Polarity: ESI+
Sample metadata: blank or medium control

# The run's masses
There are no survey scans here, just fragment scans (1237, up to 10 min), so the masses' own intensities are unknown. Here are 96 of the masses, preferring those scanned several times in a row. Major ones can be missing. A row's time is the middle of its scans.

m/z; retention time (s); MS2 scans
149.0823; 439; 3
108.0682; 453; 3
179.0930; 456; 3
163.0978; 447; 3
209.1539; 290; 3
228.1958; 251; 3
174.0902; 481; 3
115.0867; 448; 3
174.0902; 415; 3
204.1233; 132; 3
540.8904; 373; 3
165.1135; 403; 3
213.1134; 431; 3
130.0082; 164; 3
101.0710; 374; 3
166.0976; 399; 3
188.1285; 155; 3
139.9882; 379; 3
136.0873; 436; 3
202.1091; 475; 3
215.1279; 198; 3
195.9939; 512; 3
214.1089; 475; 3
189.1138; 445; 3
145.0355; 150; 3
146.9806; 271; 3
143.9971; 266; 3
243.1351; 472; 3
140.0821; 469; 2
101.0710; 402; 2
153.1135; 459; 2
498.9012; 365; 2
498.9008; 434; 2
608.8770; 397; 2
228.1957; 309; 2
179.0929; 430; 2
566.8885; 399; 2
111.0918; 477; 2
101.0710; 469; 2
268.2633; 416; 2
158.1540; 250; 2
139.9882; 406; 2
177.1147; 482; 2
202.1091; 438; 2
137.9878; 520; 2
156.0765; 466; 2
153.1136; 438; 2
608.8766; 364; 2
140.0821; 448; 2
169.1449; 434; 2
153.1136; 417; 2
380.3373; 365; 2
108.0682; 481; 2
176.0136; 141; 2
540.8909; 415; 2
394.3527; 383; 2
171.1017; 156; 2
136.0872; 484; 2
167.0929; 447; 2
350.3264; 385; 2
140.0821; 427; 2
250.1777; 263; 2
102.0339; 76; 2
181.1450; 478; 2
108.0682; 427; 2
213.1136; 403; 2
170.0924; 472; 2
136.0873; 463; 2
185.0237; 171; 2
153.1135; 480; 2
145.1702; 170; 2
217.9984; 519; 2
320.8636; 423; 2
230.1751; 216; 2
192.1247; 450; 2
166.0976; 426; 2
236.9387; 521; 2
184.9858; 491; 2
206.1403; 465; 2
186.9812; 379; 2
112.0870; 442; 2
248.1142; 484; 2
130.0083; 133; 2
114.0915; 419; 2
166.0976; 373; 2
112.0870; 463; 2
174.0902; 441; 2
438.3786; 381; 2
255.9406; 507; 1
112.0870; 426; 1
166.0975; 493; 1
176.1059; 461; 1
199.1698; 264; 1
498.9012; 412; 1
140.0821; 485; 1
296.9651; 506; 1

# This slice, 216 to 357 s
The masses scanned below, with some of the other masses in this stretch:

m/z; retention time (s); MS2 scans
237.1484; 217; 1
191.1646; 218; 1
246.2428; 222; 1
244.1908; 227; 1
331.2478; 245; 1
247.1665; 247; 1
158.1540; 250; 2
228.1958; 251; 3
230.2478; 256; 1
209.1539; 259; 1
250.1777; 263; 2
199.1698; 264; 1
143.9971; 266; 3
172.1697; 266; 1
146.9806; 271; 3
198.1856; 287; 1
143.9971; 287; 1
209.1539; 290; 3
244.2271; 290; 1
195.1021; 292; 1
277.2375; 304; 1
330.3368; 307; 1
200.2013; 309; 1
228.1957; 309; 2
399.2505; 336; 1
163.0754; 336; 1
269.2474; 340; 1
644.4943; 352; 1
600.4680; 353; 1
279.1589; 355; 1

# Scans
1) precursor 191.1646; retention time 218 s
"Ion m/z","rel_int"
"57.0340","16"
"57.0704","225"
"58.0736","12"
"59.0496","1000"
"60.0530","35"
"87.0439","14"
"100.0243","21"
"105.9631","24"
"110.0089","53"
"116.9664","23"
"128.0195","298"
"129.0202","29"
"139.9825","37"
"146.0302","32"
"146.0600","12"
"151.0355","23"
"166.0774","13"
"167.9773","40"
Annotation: C10H23O3+; most likely C10H22O3 as [M+H]+. No structure assigned. Confidence 0.91.
Candidates for C10H22O3 [M+H]+, with the chance of each:
- 1-(1-butoxypropan-2-yloxy)propan-2-ol, CCCCOCC(C)OCC(C)O, p=27%
- 2-(2-butoxypropoxy)propan-1-ol, CCCCOC(C)COC(C)CO, p=5%
- 3-(3-butoxypropoxy)propan-1-ol, CCCCOCCCOCCCO (in silico), p=3%
- 1-(2-butoxypropoxy)propan-2-ol, CCCCOC(C)COCC(C)O, p=3%
- not listed, p=62%

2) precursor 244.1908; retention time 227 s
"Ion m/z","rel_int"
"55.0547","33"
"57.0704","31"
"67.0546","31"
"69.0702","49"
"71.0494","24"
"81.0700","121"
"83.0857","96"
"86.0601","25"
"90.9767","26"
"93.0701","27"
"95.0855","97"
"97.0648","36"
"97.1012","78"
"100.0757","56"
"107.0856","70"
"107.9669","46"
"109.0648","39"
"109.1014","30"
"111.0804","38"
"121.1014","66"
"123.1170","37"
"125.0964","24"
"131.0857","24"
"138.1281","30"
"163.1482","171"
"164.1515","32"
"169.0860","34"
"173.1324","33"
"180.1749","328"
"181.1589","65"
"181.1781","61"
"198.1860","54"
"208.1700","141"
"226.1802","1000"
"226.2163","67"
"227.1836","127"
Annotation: C13H26NO3+; most likely C13H25NO3 as [M+H]+. No structure assigned. Confidence 0.97.
Candidates for C13H25NO3 [M+H]+, with the chance of each:
- 13-amino-13-oxotridecanoic acid, NC(=O)CCCCCCCCCCCC(=O)O (in silico), p=21%
- not listed, p=79%

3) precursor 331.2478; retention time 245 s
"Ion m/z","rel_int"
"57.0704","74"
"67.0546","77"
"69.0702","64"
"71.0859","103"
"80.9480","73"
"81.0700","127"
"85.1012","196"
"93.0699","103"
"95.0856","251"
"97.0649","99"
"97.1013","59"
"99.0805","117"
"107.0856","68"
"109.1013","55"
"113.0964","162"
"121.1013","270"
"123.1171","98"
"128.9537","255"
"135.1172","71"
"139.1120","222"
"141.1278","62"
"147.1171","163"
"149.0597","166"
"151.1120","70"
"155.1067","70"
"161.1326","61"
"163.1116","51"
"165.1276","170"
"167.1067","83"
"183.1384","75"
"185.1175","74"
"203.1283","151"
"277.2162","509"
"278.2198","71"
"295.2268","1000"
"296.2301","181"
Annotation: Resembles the [M+H]+ spectrum of FA 18:1;O2 (m/z 315.2530); the precursor differs by +O. (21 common, 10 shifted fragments) Likely C18H34O5, observed as [M+H]+. The formula is firmer than the structure.

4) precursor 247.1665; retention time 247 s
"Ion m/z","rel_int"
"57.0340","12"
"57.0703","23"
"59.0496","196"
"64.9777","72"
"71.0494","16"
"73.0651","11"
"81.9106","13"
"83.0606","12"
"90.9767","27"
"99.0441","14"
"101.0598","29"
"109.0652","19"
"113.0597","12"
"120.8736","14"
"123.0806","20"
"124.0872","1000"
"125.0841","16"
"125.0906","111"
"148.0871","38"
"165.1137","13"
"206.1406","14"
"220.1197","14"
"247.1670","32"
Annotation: Composition C12H19N6+; not identified further. Confidence 0.92.

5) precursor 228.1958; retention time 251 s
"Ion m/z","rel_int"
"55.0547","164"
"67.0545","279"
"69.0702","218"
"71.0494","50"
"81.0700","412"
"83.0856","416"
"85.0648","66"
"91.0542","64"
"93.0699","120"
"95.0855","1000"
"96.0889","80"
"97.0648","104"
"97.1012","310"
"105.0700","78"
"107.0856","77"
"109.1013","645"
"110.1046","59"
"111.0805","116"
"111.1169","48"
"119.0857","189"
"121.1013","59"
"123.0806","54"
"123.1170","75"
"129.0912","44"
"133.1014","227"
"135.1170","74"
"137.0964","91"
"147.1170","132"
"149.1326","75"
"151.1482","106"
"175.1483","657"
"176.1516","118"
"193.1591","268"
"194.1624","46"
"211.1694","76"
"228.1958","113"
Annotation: Composition C13H26NO2+; not identified further. Confidence 1.00.

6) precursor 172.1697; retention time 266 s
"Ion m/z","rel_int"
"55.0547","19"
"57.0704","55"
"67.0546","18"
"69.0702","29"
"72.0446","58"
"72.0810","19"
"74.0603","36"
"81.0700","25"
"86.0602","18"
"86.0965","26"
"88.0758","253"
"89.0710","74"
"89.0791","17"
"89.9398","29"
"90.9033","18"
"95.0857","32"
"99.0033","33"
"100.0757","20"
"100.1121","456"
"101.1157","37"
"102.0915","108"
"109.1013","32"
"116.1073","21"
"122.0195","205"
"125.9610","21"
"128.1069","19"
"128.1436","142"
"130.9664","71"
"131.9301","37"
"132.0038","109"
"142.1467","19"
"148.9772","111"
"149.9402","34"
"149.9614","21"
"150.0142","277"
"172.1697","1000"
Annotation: C10H22NO+; most likely C10H21NO as [M+H]+. No structure assigned. Confidence 0.95.
Candidates for C10H21NO [M+H]+, with the chance of each:
- N,N-Dimethyloctanamide, CCCCCCCC(=O)N(C)C, p=8%
- N-pentylpentanamide, CCCCCNC(=O)CCCC, p=5%
- Decanamide, CCCCCCCCCC(N)=O, p=5%
- not listed, p=82%

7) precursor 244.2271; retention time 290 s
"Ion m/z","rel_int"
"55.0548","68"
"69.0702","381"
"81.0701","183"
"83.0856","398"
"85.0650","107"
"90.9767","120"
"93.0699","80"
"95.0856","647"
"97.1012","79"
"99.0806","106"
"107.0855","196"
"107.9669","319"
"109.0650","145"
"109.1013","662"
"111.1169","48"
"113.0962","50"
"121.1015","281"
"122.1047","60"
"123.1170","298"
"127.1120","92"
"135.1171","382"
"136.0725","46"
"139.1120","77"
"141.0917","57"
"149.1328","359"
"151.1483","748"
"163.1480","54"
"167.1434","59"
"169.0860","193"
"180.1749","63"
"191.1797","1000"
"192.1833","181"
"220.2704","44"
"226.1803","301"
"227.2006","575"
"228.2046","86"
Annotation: Composition C14H30NO2+; not identified further. Confidence 1.00.

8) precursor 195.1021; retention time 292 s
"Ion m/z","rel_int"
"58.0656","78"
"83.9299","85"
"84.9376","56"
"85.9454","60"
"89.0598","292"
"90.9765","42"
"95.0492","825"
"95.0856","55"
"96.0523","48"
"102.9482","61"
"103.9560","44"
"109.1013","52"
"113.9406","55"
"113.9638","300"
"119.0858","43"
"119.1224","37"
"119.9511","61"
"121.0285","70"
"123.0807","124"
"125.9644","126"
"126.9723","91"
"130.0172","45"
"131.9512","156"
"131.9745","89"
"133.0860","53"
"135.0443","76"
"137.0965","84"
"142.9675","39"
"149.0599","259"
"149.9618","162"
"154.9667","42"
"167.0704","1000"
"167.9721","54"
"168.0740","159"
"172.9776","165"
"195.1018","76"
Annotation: C11H15O3+; most likely C11H14O3 as [M+H]+. No structure assigned. Confidence 0.98.
Candidates for C11H14O3 [M+H]+, with the chance of each:
- Ethyl 4-ethoxybenzoate, CCOC(=O)c1ccc(OCC)cc1, p=46%
- not listed, p=54%

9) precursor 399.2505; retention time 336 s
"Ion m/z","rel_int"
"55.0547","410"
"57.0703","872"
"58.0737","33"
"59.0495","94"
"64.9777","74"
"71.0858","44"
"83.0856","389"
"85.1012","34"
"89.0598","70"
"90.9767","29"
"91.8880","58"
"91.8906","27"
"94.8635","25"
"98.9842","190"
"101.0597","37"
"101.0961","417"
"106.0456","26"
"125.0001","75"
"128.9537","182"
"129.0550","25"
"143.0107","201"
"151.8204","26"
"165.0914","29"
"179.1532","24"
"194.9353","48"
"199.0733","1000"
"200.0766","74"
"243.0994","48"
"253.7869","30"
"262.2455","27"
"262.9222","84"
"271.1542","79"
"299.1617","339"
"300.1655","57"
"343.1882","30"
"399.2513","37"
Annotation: Composition C18H40O7P+; not identified further. Confidence 1.00. Likely class: Organic phosphoric acids and derivatives.

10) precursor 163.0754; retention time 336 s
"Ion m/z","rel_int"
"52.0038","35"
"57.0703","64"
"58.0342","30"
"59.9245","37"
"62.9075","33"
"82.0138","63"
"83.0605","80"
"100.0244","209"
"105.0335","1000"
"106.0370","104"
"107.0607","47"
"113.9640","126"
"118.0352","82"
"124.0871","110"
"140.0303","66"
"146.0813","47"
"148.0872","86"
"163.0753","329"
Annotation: Composition C10H11O2+; not identified further. Confidence 0.99.
Candidates, with the chance of each:
- Benzoylacetone, CC(=O)CC(=O)c1ccccc1 as [M+H]+, p=41%
- Allyl benzoate, C=CCOC(=O)c1ccccc1 as [M+H]+, p=6%
- 3-hydroxypropyl benzoate, O=C(OCCCO)c1ccccc1 as [M+H-H2O]+, p=3%
- not listed, p=50%

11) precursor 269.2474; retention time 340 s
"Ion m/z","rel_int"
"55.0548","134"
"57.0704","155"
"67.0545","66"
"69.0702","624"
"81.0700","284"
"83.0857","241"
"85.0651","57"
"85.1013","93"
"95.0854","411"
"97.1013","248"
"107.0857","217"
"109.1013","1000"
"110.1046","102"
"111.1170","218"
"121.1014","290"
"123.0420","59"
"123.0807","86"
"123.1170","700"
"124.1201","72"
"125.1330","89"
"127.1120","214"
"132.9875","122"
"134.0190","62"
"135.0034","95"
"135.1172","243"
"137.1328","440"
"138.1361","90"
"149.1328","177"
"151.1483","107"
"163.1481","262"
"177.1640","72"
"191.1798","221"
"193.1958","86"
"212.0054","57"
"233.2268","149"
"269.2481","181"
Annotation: C17H33O2+; most likely C17H32O2 as [M+H]+. No structure assigned. Confidence 0.86.
Candidates for C17H32O2 [M+H]+, with the chance of each:
- CC(O)CC1C(C)(O)CCC2C(C)(C)CCCC21C, p=16%
- not listed, p=84%

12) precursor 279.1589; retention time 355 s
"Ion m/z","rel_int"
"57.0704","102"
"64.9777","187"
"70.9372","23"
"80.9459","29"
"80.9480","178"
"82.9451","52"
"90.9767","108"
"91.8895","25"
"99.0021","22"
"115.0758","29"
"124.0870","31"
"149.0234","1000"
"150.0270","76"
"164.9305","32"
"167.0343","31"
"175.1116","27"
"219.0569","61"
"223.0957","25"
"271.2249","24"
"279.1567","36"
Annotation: C16H23O4+; most likely C16H22O4 as [M+H]+. No structure assigned. Confidence 0.91.
Candidates for C16H22O4 [M+H]+, with the chance of each:
- Dibutyl phthalate, CCCCOC(=O)c1ccccc1C(=O)OCCCC, p=28%
- O=C1CCC2(CC1)OOC1(O2)C2CC3CC(C2)CC1C3, p=7%
- Diisobutyl phthalate, CC(C)COC(=O)c1ccccc1C(=O)OCC(C)C, p=6%
- not listed, p=59%

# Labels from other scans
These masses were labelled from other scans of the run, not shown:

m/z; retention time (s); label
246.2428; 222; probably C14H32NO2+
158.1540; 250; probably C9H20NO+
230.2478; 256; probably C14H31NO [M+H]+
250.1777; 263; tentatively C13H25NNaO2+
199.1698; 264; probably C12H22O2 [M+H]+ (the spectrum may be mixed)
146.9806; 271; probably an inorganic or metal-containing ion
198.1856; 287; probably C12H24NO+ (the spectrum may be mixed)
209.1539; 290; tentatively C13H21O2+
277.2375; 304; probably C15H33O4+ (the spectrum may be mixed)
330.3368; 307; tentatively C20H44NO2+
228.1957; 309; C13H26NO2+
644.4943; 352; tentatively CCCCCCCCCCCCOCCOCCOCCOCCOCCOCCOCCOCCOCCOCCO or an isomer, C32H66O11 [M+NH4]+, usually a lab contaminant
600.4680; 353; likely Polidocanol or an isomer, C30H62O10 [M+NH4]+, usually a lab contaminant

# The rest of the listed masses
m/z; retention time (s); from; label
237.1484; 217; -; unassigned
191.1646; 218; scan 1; probably C10H22O3 [M+H]+
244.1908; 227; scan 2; probably C13H25NO3 [M+H]+
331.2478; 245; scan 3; probably C18H34O5 [M+H]+
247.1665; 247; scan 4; C12H19N6+
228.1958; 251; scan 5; C13H26NO2+
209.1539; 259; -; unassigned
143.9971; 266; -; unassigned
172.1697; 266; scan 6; probably C10H21NO [M+H]+
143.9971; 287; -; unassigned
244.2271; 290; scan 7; C14H30NO2+
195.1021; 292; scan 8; probably C11H14O3 [M+H]+
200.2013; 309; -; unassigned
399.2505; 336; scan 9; C18H40O7P+
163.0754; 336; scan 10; C10H11O2+
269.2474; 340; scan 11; probably C17H32O2 [M+H]+
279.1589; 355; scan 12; probably C16H22O4 [M+H]+